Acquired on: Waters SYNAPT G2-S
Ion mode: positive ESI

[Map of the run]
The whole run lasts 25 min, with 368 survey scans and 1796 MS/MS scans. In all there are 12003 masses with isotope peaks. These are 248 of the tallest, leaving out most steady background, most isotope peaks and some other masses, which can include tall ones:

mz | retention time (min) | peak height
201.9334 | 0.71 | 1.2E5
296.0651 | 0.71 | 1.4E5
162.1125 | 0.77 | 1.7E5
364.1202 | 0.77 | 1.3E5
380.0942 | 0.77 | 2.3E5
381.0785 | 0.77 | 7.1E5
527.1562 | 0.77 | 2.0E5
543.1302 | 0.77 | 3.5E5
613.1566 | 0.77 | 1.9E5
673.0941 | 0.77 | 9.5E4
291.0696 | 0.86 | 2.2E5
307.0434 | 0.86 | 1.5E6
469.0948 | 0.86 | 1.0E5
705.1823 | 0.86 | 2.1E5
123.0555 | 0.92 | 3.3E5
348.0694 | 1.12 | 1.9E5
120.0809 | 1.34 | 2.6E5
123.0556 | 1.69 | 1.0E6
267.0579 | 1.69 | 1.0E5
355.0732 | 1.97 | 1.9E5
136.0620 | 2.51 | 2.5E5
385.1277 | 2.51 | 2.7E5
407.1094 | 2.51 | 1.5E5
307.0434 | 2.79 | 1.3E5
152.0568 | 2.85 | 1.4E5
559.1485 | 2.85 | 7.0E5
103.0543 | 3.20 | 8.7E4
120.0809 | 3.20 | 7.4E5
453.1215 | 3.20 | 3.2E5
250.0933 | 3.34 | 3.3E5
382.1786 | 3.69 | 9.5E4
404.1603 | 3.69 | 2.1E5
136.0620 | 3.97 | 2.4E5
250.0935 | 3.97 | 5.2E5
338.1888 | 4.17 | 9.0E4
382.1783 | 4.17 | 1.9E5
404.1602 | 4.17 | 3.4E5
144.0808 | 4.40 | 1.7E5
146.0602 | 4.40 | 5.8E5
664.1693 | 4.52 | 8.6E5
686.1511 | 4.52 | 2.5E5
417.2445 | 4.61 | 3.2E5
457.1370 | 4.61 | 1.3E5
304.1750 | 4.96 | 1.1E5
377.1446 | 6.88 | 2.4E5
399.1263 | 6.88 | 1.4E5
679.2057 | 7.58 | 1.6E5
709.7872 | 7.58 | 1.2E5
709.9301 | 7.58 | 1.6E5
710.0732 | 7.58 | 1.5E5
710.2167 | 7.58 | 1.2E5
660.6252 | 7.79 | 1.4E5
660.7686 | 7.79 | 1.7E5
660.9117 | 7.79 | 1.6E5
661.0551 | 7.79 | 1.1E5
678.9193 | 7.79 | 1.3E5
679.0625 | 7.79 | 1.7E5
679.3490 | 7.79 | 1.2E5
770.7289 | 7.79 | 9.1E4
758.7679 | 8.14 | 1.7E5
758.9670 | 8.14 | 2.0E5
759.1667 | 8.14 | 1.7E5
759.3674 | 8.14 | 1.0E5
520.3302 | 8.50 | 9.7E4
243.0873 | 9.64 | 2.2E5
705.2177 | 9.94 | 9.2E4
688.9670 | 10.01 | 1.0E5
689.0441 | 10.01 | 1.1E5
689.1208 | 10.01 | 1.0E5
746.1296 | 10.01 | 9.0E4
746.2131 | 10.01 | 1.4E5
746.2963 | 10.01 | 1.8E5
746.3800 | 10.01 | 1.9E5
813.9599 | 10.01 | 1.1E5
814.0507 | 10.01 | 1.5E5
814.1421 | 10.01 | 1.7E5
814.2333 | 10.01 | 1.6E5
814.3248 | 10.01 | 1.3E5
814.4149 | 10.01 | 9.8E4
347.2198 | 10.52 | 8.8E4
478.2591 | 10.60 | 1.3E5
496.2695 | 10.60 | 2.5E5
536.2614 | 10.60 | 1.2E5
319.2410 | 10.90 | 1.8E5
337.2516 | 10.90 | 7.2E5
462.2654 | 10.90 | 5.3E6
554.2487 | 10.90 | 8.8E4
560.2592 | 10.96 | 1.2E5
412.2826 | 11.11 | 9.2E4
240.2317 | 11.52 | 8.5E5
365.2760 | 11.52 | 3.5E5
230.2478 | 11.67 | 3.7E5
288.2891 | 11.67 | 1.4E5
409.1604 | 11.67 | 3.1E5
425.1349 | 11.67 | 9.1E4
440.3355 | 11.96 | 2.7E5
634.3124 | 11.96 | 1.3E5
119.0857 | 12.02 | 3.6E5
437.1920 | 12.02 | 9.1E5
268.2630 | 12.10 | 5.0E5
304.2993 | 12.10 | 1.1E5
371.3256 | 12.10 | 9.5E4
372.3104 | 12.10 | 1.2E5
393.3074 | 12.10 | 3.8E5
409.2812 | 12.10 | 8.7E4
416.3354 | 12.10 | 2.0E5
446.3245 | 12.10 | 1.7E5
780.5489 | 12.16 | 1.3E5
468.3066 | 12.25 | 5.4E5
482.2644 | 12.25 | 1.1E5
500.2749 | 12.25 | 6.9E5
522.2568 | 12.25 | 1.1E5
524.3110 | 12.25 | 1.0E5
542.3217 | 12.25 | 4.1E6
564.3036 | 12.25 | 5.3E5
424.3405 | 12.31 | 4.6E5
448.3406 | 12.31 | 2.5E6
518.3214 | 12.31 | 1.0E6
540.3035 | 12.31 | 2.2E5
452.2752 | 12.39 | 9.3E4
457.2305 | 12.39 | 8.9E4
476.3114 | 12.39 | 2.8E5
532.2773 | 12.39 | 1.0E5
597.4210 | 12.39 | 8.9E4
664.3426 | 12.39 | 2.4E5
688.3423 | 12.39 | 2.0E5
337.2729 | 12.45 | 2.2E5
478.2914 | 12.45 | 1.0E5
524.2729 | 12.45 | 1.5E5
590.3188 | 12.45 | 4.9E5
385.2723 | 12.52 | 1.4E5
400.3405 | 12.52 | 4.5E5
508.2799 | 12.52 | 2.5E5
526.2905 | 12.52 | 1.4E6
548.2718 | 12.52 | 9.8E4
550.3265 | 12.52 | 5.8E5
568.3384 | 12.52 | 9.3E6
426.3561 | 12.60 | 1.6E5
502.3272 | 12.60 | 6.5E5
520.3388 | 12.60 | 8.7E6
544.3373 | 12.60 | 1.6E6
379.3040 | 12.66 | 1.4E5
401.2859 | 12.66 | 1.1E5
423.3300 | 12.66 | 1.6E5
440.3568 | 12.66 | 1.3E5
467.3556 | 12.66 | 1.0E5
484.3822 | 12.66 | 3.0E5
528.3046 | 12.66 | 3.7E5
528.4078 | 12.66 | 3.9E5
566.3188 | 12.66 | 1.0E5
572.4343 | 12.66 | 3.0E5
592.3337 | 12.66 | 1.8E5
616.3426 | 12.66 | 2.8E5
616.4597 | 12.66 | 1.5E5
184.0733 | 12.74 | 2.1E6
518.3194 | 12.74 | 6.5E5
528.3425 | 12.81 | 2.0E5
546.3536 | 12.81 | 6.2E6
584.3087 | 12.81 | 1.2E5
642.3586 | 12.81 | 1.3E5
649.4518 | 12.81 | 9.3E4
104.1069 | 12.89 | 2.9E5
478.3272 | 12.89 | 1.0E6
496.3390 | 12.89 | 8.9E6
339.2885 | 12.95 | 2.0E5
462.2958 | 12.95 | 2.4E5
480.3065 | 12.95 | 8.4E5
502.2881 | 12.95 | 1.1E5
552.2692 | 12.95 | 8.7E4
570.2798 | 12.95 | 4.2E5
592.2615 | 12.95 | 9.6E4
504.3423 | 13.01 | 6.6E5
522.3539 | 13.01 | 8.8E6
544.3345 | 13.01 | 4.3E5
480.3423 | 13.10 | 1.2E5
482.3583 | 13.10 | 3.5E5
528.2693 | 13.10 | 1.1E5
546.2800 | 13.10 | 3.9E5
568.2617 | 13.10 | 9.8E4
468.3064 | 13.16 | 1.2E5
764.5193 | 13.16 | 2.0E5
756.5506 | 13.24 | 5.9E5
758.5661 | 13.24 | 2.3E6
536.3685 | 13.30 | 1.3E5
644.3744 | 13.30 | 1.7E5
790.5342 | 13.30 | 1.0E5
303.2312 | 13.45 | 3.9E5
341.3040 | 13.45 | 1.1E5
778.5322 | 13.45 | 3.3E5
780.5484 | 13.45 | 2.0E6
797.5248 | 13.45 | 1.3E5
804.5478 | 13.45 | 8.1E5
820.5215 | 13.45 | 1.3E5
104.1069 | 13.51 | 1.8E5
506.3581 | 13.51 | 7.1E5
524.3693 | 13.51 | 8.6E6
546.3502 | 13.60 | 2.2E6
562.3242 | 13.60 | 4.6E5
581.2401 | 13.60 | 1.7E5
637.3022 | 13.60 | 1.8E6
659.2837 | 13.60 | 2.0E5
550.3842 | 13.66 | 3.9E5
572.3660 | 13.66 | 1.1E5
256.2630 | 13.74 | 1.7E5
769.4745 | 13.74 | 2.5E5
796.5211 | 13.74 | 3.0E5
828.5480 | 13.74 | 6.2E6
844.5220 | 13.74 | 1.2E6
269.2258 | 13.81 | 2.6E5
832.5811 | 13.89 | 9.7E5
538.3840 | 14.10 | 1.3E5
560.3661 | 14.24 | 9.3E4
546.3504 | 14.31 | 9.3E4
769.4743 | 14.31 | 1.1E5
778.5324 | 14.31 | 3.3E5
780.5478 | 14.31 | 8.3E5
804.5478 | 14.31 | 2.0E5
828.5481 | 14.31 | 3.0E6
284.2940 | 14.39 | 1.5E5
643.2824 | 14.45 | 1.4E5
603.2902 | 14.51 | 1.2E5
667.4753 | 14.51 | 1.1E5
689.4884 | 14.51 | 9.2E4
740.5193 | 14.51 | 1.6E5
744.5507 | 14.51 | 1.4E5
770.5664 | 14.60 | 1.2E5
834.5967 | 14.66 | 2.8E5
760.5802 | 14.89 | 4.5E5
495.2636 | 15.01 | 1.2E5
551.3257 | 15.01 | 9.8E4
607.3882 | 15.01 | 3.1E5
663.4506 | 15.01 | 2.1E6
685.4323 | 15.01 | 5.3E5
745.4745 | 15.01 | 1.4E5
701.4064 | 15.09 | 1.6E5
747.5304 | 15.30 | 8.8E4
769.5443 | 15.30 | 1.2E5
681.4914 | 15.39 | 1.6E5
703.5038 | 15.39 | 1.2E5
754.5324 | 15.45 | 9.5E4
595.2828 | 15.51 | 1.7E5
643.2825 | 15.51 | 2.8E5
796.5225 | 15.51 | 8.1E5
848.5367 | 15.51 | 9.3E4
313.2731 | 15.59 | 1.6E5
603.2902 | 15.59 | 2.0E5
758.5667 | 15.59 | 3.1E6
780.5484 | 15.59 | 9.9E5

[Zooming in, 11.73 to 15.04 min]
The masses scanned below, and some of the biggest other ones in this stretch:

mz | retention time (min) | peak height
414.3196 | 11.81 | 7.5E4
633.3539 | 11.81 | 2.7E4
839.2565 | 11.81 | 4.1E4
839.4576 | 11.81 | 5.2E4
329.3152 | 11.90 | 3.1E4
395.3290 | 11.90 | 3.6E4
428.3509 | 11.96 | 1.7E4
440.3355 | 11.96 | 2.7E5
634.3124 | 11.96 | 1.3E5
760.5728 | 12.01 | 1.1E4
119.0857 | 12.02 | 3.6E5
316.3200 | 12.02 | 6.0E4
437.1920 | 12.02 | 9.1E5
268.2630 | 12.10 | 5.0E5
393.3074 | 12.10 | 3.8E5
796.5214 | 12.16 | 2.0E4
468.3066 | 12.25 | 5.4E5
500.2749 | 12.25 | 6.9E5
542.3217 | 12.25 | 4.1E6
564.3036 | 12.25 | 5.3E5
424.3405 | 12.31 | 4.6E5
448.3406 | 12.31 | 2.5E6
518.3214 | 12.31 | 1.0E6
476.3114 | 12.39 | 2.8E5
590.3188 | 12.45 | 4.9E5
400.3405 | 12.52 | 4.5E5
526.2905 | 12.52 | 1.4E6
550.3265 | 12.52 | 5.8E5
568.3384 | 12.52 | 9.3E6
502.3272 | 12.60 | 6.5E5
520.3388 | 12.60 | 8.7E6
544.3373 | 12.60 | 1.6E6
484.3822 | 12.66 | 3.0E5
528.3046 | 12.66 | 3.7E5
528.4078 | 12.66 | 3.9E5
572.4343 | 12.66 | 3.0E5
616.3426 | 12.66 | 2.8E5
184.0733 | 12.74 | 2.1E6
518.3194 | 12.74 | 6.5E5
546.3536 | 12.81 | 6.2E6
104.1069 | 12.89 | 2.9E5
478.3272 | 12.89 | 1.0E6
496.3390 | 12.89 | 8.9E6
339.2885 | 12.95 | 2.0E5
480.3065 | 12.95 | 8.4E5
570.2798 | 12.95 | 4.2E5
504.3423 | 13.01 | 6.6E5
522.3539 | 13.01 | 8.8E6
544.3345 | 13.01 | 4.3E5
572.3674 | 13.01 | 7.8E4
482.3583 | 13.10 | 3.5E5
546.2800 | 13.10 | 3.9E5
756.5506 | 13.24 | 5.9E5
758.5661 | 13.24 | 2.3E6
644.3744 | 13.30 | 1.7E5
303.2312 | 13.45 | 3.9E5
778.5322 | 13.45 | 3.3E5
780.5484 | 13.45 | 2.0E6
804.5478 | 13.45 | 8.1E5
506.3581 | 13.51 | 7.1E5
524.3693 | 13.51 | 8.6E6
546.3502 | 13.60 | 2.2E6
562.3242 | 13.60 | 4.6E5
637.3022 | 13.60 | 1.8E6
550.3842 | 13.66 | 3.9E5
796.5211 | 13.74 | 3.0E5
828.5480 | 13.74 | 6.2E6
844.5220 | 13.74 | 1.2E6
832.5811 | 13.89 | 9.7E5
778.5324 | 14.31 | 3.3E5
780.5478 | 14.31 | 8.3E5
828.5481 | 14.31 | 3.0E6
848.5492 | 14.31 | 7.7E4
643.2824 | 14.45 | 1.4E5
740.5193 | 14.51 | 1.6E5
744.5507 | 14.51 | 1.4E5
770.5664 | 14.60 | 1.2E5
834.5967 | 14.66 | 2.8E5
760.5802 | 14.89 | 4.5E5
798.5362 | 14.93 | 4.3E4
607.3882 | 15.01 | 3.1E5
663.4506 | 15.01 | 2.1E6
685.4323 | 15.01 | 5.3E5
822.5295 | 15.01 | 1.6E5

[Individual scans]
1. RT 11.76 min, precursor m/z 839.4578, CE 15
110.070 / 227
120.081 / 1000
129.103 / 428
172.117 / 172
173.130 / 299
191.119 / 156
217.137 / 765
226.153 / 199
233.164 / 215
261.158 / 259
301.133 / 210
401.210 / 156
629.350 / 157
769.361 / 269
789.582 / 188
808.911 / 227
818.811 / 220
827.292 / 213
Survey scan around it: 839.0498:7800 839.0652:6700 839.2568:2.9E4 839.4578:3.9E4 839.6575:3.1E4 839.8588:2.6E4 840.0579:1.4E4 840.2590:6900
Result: Small ions: 129.103 C6H13N2O+, 120.081 C8H10N+. No formula scored well. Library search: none. The spectrum may be mixed.

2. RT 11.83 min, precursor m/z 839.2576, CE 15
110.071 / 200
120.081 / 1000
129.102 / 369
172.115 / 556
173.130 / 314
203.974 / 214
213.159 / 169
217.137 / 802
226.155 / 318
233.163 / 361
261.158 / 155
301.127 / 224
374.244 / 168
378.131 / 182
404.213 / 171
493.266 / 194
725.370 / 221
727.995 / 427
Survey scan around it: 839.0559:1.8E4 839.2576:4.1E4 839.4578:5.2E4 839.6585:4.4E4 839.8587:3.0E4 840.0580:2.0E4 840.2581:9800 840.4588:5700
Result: Small ions: 120.081 C8H10N+, 110.071 C5H8N3+. No formula scored well. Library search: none. The spectrum may be mixed.

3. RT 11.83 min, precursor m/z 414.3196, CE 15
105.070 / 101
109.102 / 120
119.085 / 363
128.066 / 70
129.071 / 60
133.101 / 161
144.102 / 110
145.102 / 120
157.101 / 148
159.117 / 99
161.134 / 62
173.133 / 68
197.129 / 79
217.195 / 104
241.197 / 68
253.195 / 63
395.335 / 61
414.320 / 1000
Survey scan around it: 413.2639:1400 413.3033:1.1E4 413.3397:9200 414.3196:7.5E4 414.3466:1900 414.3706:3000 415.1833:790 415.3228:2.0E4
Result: Tentative composition C23H44NO5+. The call may need more than this one scan.
Annotated peaks:
  105.070: C8H9+
  109.102: C8H13+
  119.085: C9H11+
  129.071: C10H9+
  133.101: C10H13+
  145.102: C11H13+
  157.101: C12H13+
  159.117: C12H15+
  173.133: C13H17+
  217.195: C16H25+
  414.320: C23H44NO5+ (precursor)

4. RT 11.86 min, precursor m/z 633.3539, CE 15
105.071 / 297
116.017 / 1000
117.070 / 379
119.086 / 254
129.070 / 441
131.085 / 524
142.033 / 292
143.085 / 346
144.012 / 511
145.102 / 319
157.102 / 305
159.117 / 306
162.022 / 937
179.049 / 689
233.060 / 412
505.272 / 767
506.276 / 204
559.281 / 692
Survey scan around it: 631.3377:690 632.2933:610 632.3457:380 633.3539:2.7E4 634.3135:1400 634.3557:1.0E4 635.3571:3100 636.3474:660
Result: Small ions: 159.117 C12H15+, 157.102 C12H13+, 145.102 C11H13+, 143.085 C11H11+, 131.085 C10H11+, 129.070 C10H9+, 119.086 C9H11+, 117.070 C9H9+, 105.071 C8H9+. Candidate ion formulas, none certain: C34H53N2O7S+, score 0.09. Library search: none.

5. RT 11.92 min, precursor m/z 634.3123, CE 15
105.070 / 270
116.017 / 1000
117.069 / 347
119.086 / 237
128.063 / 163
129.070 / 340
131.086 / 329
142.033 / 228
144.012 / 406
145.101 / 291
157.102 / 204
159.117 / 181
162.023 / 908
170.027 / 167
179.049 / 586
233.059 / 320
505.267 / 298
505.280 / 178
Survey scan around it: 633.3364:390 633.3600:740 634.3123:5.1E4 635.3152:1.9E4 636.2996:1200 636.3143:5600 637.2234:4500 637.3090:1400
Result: Tentative composition C32H48N3O8S+.
Annotated peaks:
  105.070: C8H9+
  116.017: C4H6NOS+
  117.069: C9H9+
  119.086: C9H11+
  128.063: C10H8+•
  129.070: C10H9+
  131.086: C10H11+
  142.033: C6H8NOS+
  144.012: C5H6NO2S+
  145.101: C11H13+
  157.102: C12H13+
  159.117: C12H15+
  162.023: C5H8NO3S+
  170.027: C7H8NO2S+
  505.280: C28H41O8+

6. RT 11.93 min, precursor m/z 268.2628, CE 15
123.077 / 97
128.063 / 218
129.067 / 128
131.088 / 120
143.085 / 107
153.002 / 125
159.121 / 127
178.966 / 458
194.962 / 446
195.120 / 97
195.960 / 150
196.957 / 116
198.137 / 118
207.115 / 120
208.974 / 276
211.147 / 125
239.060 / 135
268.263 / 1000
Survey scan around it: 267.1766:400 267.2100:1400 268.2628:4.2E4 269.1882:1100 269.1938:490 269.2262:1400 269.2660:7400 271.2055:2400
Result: The ion is C17H34NO+. A better scan would help confirm this. Some main peaks are unassigned, so the spectrum may be mixed.

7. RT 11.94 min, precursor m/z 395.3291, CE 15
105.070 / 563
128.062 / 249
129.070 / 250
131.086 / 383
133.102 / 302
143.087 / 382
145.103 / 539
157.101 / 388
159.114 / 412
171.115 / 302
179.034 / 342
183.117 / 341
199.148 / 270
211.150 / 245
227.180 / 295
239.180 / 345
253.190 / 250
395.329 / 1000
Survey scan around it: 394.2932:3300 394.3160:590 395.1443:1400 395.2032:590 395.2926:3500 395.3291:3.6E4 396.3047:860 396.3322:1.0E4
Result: Tentative composition C28H43O+. Another ion of the same compound would help confirm this.
Annotated peaks:
  105.070: C8H9+
  128.062: C10H8+•
  129.070: C10H9+
  131.086: C10H11+
  143.087: C11H11+
  157.101: C12H13+
  183.117: C14H15+
  199.148: C15H19+
  227.180: C17H23+
  239.180: C18H23+
  395.329: C28H43O+ (precursor)

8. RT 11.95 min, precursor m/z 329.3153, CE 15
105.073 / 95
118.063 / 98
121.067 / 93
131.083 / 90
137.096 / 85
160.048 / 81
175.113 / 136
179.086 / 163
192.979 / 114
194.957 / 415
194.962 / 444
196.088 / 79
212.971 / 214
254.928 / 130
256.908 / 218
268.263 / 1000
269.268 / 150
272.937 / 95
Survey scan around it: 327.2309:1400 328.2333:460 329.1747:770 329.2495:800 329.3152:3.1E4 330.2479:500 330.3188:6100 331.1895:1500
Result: The ion is C19H41N2O2+. A better scan would help confirm this. Some main peaks are unassigned, so the spectrum may be mixed.

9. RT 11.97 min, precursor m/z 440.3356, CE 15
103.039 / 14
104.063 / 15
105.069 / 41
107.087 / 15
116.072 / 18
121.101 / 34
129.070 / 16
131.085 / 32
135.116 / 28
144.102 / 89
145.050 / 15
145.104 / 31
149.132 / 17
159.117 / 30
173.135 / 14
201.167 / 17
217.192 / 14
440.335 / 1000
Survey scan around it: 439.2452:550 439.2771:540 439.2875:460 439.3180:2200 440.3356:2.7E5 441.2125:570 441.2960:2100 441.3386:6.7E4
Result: C25H46NO5+; most likely C25H45NO5 as [M+H]+. No structure assigned.
Candidates for C25H45NO5 [M+H]+, with the chance of each:
  CCCCCC=CCC=CCCCCCC(O)CC(=O)OC(CCC(=O)[O-])[N+](C)(C)C (in silico) (0.15)
  something else (0.85)
Annotated peaks:
  103.039: C4H7O3+
  104.063: C8H8+•
  105.069: C8H9+
  121.101: C9H13+
  129.070: C10H9+
  131.085: C10H11+
  144.102: C7H14NO2+
  145.050: C6H9O4+
  149.132: C11H17+
  159.117: C12H15+
  440.335: C25H46NO5+ (precursor)

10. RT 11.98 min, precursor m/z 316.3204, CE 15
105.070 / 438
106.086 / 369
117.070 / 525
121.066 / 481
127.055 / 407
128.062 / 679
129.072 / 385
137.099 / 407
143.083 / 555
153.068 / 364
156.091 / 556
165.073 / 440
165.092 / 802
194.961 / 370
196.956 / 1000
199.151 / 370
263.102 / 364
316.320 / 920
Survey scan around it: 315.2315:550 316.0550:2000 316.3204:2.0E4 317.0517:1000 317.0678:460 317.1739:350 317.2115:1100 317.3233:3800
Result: Tentative composition C19H42NO2+. A better scan would help confirm this. Some main peaks are unassigned, so the spectrum may be mixed.

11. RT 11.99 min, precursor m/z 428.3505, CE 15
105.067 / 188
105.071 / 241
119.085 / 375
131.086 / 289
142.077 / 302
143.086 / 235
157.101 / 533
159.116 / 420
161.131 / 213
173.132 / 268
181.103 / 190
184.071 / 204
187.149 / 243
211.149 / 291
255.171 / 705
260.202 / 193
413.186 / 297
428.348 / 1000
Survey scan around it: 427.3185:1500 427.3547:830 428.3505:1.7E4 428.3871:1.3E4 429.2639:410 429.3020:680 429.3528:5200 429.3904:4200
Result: Tentative composition C28H46NO2+. The spectrum may be mixed.
Annotated peaks:
  105.071: C8H9+
  119.085: C9H11+
  131.086: C10H11+
  142.077: C11H10+•
  143.086: C11H11+
  157.101: C12H13+
  159.116: C12H15+
  173.132: C13H17+
  187.149: C14H19+
  211.149: C16H19+
  260.202: C17H26NO+
  428.348: C28H46NO2+ (precursor)

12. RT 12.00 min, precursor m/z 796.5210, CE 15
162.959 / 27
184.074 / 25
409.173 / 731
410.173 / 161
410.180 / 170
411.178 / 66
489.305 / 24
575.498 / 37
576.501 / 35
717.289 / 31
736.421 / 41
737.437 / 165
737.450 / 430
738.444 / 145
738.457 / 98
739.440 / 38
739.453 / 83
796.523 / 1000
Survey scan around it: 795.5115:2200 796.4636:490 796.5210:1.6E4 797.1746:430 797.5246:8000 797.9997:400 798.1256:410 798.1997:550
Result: Tentative composition C42H80KNO8P+. Another ion of the same compound would help confirm this.

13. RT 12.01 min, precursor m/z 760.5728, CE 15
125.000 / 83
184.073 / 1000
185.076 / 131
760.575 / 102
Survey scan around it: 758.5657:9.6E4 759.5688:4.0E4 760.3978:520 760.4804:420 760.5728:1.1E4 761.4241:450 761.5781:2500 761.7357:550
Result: A weak lead: PC 34:2, C42H80NO8P, [M+H]+. The selected precursor is its M+2 isotope peak.

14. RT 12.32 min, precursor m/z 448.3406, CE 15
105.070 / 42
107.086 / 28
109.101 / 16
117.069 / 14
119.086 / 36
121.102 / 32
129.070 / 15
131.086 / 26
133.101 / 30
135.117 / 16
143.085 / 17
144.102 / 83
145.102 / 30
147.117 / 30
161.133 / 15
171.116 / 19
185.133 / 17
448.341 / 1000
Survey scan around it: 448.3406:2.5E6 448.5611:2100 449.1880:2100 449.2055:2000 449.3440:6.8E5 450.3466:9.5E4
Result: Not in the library, but it fragments like FA 20:4 amide of gamma-aminobutyric acid offset by +58.0419 = +C3H6O. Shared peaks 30, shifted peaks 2. Ion C27H46NO4+, neutral C27H45NO4. The link is tentative.
Annotated peaks:
  105.070: C8H9+
  107.086: C8H11+
  109.101: C8H13+
  119.086: C9H11+
  121.102: C9H13+
  129.070: C10H9+
  131.086: C10H11+
  133.101: C10H13+
  135.117: C10H15+
  143.085: C11H11+
  144.102: C7H14NO2+
  145.102: C11H13+
  147.117: C11H15+
  161.133: C12H17+
  171.116: C13H15+
  185.133: C14H17+
  448.341: C27H46NO4+ (precursor)

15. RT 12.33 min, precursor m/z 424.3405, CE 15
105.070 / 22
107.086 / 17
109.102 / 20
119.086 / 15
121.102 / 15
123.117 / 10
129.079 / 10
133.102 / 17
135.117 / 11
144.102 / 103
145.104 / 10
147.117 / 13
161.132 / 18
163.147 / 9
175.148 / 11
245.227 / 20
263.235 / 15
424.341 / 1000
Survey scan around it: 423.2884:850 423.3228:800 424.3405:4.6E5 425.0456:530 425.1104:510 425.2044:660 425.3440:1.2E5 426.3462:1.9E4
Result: The ion is C25H46NO4+. Likely class: Fatty Acyls.
Annotated peaks:
  105.070: C8H9+
  107.086: C8H11+
  109.102: C8H13+
  119.086: C9H11+
  121.102: C9H13+
  123.117: C9H15+
  133.102: C10H13+
  135.117: C10H15+
  144.102: C7H14NO2+
  147.117: C11H15+
  161.132: C12H17+
  163.147: C12H19+
  175.148: C13H19+
  245.227: C18H29+
  424.341: C25H46NO4+ (precursor)

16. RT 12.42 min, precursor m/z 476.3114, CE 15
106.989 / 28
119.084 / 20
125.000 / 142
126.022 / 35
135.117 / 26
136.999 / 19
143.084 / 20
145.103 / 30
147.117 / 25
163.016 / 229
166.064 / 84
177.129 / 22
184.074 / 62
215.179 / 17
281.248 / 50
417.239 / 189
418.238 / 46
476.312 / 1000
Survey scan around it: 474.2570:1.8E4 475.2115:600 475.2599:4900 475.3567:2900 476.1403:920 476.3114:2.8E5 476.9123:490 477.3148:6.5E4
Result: Tentative composition C24H47NO6P+.
Annotated peaks:
  106.989: C2H4O3P+
  125.000: C2H6O4P+
  135.117: C10H15+
  147.117: C11H15+
  163.016: C5H8O4P+
  166.064: C5H13NO3P+
  177.129: C12H17O+
  184.074: C5H15NO4P+
  215.179: C16H23+
  281.248: C18H33O2+
  417.239: C21H38O6P+ loss of C3H9N
  418.238: C20H37NO6P+ loss of C4H10
  476.312: C24H47NO6P+ (precursor)

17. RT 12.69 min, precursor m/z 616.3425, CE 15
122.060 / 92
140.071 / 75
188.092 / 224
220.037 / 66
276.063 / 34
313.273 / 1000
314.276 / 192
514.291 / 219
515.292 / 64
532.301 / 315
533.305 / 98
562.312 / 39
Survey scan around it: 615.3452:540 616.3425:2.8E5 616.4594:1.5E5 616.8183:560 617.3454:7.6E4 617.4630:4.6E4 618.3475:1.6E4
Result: C27H55NO12P+; most likely C27H54NO12P as [M+H]+. No structure assigned. Likely class: Glycerophospholipids.
Candidates for C27H54NO12P [M+H]+, with the chance of each:
  CCCCCCCCCCCCCCCC(=O)OCC(O)COP(=O)(O)OCCNCC1(O)OCC(O)C(O)C1O (0.41)
  CCCCCCCCCCCCCCCC(=O)OC(CO)COP(=O)(O)OCCNCC1(O)OCC(O)C(O)C1O (0.13)
  something else (0.46)
Annotated peaks:
  122.060: C7H8NO+
  140.071: C7H10NO2+
  188.092: C8H14NO4+
  220.037: C7H11NO5P+
  313.273: C19H37O3+

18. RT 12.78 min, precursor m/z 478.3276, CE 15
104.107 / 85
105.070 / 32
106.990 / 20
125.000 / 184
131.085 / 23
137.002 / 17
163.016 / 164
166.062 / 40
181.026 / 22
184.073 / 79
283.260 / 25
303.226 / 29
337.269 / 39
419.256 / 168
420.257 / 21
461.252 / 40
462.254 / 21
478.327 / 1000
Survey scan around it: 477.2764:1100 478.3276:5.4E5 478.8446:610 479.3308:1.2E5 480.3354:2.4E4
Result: Tentative composition C24H49NO6P+. Likely class: Glycerophospholipids.
Annotated peaks:
  104.107: C5H14NO+
  105.070: C8H9+
  106.990: C2H4O3P+
  125.000: C2H6O4P+
  131.085: C10H11+
  163.016: C5H8O4P+
  166.062: C5H13NO3P+
  181.026: C5H10O5P+
  184.073: C5H15NO4P+
  419.256: C21H40O6P+ loss of C3H9N
  478.327: C24H49NO6P+ (precursor)

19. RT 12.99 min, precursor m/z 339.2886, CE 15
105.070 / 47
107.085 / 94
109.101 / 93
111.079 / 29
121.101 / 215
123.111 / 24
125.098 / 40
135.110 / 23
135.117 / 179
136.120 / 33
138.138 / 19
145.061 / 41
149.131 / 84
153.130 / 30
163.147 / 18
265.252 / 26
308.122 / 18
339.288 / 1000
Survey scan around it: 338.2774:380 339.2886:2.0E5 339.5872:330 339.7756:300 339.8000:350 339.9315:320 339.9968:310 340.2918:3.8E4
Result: The ion is C21H39O3+.
Candidates for C21H38O3 [M+H]+, with the chance of each:
  Glycidyl oleate, CCCCCCCCC=CCCCCCCCC(=O)OCC1CO1 (0.08)
  something else (0.92)
Annotated peaks:
  105.070: C8H9+
  107.085: C8H11+
  109.101: C8H13+
  121.101: C9H13+
  135.117: C10H15+
  163.147: C12H19+
  265.252: C18H33O+ loss of C3H6O2
  339.288: C21H39O3+ (precursor)

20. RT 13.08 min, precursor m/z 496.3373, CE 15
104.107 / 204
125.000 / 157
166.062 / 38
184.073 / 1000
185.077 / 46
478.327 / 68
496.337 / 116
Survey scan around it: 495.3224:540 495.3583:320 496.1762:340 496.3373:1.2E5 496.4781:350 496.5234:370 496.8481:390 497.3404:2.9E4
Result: LPC 16:0, C24H50NO7P, [M+H]+; lysophosphatidylcholine by its class-specific fragments. The spectrum gives chain length, not branching or attachment site.
Annotated peaks:
  104.107: C5H14NO+
  125.000: C2H6O4P+
  184.073: C5H15NO4P+
  478.327: C24H49NO6P+ loss of H2O
  496.337: C24H51NO7P+ (precursor)

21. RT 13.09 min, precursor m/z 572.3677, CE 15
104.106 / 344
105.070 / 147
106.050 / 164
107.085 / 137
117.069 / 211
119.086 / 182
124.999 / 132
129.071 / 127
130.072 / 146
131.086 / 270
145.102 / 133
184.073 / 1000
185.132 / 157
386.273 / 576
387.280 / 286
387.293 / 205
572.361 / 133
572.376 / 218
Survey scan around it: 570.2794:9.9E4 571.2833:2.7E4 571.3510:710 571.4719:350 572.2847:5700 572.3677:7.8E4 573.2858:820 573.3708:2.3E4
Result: LPC 22:4, C30H54NO7P, [M+H]+; lysophosphatidylcholine by its class-specific fragments. Double-bond position and branching are not determined.
Annotated peaks:
  105.070: C8H9+
  106.050: C3H8NO3+
  107.085: C8H11+
  117.069: C9H9+
  119.086: C9H11+
  129.071: C10H9+
  131.086: C10H11+
  145.102: C11H13+
  184.073: C5H15NO4P+
  185.132: C14H17+
  387.293: C28H37N+•
  572.376: C30H55NO7P+ (precursor)

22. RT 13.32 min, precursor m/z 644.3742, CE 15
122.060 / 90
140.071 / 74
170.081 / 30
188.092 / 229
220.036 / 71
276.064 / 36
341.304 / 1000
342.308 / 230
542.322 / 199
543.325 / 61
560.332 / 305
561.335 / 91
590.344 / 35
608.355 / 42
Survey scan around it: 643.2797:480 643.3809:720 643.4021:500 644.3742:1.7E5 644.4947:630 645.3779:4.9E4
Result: C29H59NO12P+; most likely C29H58NO12P as [M+H]+. No structure assigned. Likely class: Glycerophospholipids.
Candidates for C29H58NO12P [M+H]+, with the chance of each:
  CCCCCCCCCCCCCCCCCC(=O)OCC(O)COP(=O)(O)OCCNCC1(O)OCC(O)C(O)C1O (0.32)
  CCCCCCCCCCCCCCCCCC(=O)OC(CO)COP(=O)(O)OCCNCC1(O)OCC(O)C(O)C1O (0.17)
  something else (0.51)
Annotated peaks:
  122.060: C7H8NO+
  140.071: C7H10NO2+
  188.092: C8H14NO4+
  220.036: C7H11NO5P+
  341.304: C21H41O3+
  608.355: C29H55NO10P+ loss of 2 H2O

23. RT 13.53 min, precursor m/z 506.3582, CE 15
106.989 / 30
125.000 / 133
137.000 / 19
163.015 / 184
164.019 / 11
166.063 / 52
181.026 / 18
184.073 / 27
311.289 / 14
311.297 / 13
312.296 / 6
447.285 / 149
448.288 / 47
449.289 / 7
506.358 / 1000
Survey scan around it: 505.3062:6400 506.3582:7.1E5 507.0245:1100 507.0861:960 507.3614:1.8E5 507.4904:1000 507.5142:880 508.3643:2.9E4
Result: C26H52NO6P, [M+H]+: LPC O-18:2 or an isomer (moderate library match). Belongs to ether lysophosphatidylcholine.
Annotated peaks:
  125.000: C2H6O4P+
  163.015: C5H8O4P+
  181.026: C5H10O5P+
  184.073: C5H15NO4P+
  447.285: C23H44O6P+ loss of C3H9N
  506.358: C26H53NO6P+ (precursor)

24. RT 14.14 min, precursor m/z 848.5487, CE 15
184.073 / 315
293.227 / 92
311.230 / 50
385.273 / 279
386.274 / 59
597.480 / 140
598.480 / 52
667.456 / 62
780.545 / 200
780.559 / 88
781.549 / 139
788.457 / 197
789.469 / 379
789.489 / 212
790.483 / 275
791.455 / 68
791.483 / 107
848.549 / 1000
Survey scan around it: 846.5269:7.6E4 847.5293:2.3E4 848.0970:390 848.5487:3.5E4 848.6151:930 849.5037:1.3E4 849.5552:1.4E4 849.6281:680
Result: No formula scored well. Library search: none.

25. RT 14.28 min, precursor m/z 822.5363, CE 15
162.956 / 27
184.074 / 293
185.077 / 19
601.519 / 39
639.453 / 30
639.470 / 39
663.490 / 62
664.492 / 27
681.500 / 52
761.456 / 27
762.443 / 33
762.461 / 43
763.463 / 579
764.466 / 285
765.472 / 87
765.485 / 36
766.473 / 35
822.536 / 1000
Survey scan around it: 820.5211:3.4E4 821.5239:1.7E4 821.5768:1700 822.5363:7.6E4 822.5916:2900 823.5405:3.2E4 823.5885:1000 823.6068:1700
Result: Tentative composition C44H82KNO8P+. Another ion of the same compound would help confirm this.

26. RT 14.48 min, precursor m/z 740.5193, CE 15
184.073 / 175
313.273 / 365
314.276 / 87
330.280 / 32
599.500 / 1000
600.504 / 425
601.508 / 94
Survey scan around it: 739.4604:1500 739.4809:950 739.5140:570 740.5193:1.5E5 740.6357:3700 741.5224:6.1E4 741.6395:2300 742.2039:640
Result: The ion is C41H75NO8P+. Likely class: Glycerophospholipids.
Annotated peaks:
  184.073: C5H15NO4P+
  313.273: C19H37O3+
  599.500: C39H67O4+

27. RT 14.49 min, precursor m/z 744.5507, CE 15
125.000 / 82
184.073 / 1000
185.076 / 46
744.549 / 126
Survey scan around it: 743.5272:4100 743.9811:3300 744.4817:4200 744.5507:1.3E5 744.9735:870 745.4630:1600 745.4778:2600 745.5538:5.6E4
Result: C41H79NO8P+; most likely C41H78NO8P as [M+H]+. No structure assigned. Likely class: Glycerophospholipids.
Annotated peaks:
  125.000: C2H6O4P+
  184.073: C5H15NO4P+
  744.549: C41H79NO8P+ (precursor)

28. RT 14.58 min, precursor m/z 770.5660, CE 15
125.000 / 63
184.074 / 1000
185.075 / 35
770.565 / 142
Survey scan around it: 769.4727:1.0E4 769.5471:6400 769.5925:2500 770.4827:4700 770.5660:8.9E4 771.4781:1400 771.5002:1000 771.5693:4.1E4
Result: C43H81NO8P+; most likely C43H80NO8P as [M+H]+. No structure assigned. Likely class: Glycerophospholipids.
Annotated peaks:
  125.000: C2H6O4P+
  184.074: C5H15NO4P+
  770.565: C43H81NO8P+ (precursor)

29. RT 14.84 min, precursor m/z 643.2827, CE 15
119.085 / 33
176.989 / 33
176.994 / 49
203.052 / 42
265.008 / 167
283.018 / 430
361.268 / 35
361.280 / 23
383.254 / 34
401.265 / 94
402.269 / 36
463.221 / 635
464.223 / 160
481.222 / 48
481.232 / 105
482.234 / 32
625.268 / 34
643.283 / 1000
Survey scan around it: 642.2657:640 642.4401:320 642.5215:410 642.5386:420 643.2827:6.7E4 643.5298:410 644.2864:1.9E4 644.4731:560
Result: [M+Na]+ of LPI 20:4, C29H49O12P.
Annotated peaks:
  119.085: C9H11+
  203.052: C6H12NaO6+
  265.008: C6H11NaO8P+
  283.018: C6H13NaO9P+
  463.221: C23H37NaO6P+
  481.232: C23H39NaO7P+
  643.283: C29H49NaO12P+ (precursor)

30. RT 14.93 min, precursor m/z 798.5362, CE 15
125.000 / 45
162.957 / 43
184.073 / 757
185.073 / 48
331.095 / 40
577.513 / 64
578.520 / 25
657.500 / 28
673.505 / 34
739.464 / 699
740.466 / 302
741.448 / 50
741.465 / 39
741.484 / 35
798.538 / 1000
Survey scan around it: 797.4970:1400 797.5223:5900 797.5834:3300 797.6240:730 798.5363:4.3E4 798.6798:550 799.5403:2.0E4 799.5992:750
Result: A weak lead: PC 34:1, C42H82NO8P, [M+K]+. Another ion of the same compound would help confirm this.
Annotated peaks:
  162.957: C2H5KO4P+
  739.464: C39H73KO8P+ loss of C3H9N
  741.484: C39H75KO8P+ loss of C3H7N
  798.538: C42H82KNO8P+ (precursor)

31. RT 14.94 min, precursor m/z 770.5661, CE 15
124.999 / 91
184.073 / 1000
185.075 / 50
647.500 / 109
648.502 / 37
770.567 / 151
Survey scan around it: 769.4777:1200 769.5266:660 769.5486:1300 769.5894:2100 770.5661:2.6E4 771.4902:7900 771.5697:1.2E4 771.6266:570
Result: The ion is C43H81NO8P+. Likely class: Glycerophospholipids.
Annotated peaks:
  124.999: C2H6O4P+
  184.073: C5H15NO4P+
  647.500: C36H72O7P+
  770.567: C43H81NO8P+ (precursor)

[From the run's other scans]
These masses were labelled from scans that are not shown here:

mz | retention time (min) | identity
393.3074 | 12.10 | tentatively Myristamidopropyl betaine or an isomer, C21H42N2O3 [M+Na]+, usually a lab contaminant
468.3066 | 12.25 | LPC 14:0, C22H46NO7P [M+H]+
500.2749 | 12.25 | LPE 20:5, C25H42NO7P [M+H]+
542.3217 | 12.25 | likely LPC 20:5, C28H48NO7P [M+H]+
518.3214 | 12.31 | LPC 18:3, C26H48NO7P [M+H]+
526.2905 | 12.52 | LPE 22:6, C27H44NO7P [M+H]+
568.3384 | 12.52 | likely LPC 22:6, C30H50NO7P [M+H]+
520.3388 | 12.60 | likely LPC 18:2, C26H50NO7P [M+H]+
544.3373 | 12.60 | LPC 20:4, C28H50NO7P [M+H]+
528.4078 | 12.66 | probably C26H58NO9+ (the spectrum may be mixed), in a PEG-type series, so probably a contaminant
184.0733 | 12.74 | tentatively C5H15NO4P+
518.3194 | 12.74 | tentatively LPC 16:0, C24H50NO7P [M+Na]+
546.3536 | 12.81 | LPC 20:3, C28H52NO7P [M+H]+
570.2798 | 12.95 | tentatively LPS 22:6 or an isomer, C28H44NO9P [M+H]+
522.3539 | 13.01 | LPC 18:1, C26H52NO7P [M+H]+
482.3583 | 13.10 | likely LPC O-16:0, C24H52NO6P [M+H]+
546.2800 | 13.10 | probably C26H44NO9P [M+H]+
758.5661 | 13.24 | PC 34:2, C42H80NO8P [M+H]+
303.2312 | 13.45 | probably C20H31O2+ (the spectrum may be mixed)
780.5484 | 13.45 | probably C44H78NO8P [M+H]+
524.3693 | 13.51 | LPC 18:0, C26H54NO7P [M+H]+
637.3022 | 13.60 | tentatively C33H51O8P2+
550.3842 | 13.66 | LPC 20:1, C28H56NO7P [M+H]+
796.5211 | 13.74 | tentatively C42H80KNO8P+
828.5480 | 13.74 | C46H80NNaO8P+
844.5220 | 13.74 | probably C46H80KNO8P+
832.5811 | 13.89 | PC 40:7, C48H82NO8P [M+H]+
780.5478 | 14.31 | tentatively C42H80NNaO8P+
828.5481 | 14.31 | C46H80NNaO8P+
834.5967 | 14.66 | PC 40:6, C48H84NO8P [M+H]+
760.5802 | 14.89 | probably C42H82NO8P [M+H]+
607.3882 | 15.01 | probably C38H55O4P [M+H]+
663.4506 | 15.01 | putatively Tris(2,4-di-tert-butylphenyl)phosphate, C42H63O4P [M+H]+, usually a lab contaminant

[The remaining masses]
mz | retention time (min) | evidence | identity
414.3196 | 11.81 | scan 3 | tentatively C23H44NO5+
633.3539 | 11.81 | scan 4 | unknown
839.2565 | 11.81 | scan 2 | unknown
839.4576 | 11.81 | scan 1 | unknown
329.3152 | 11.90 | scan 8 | probably C19H41N2O2+ (the spectrum may be mixed)
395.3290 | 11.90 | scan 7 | tentatively C28H43O+
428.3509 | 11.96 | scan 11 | tentatively C28H46NO2+ (the spectrum may be mixed)
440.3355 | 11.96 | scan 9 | probably C25H45NO5 [M+H]+
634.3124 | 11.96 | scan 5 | tentatively C32H48N3O8S+
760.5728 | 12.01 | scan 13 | perhaps an isotope peak of C42H81NO8P+
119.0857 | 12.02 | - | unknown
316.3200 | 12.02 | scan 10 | tentatively C19H42NO2+ (the spectrum may be mixed)
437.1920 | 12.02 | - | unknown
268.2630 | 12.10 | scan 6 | probably C17H34NO+ (the spectrum may be mixed)
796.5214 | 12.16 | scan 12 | tentatively C42H80KNO8P+
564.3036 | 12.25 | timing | probably [M+Na]+ of the molecule that gives 542.3217 (likely LPC 20:5)
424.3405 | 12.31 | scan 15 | C25H46NO4+
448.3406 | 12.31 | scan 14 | C27H46NO4+
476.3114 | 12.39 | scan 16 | tentatively C24H47NO6P+
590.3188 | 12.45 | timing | probably [M+Na]+ of the molecule that gives 568.3384 (likely LPC 22:6)
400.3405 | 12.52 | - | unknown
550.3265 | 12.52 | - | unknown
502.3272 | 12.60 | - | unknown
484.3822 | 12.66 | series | likely a PEG-type polymer or detergent, in a series with steps of C2H4O
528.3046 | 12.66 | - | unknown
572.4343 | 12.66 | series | likely a PEG-type polymer or detergent, in a series with steps of C2H4O
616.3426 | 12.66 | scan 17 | probably C27H54NO12P [M+H]+
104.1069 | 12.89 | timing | probably an in-source fragment of the molecule that gives 496.3390 (LPC 16:0)
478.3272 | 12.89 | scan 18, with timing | probably [M+H-H2O]+ of the molecule that gives 496.3390 (LPC 16:0)
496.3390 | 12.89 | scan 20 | LPC 16:0, C24H50NO7P [M+H]+
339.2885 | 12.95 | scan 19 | C21H39O3+
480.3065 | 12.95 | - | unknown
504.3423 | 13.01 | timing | probably [M+Na]+ of the molecule that gives 482.3583 (likely LPC O-16:0)
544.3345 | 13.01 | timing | probably [M+Na]+ of the molecule that gives 522.3539 (LPC 18:1)
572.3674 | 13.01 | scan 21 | LPC 22:4, C30H54NO7P [M+H]+
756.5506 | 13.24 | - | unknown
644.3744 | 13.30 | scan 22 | probably C29H58NO12P [M+H]+
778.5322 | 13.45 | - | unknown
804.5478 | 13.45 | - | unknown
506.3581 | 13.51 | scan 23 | tentatively LPC O-18:2 or an isomer, C26H52NO6P [M+H]+
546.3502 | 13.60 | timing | probably [M+Na]+ of the molecule that gives 524.3693 (LPC 18:0)
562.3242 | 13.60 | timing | probably [M+K]+ of the molecule that gives 524.3693 (LPC 18:0)
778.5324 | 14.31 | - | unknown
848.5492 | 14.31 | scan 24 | unknown
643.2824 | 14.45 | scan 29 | LPI 20:4, C29H49O12P [M+Na]+
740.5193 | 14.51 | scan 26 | C41H75NO8P+
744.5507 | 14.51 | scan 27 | probably C41H78NO8P [M+H]+
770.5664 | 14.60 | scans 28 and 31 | probably C43H80NO8P [M+H]+
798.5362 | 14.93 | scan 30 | tentatively PC 34:1, C42H82NO8P [M+K]+
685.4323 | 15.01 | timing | probably [M+Na]+ of the molecule that gives 663.4506 (putatively Tris(2,4-di-tert-butylphenyl)phosphate), usually a lab contaminant
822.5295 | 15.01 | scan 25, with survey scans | probably an isotope peak of 820.5223, and not the ion that its scan alone suggests

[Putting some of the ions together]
- At 12.25 min, 2 masses probably come from one molecule, likely LPC 20:5 (C28H48NO7P): 542.3217 [M+H]+ and 564.3036 [M+Na]+.
- At 12.52 min, 2 masses probably come from one molecule, likely LPC 22:6 (C30H50NO7P): 568.3384 [M+H]+ and 590.3188 [M+Na]+.
- At 12.89 min, 3 masses probably come from one molecule, LPC 16:0 (C24H50NO7P): 496.3390 [M+H]+, 478.3272 [M+H-H2O]+ and 104.1069 fragment.
- At 13.01 min, 2 masses probably come from one molecule, LPC 18:1 (C26H52NO7P): 522.3539 [M+H]+ and 544.3345 [M+Na]+.
- At 13.10 min, 2 masses probably come from one molecule, likely LPC O-16:0 (C24H52NO6P): 482.3583 [M+H]+ and 504.3423 [M+Na]+.
- At 13.51 min, 3 masses probably come from one molecule, LPC 18:0 (C26H54NO7P): 524.3693 [M+H]+, 546.3502 [M+Na]+ and 562.3242 [M+K]+.
- At 15.01 min, 2 masses probably come from one molecule, putatively Tris(2,4-di-tert-butylphenyl)phosphate (C42H63O4P), usually a lab contaminant: 663.4506 [M+H]+ and 685.4323 [M+Na]+.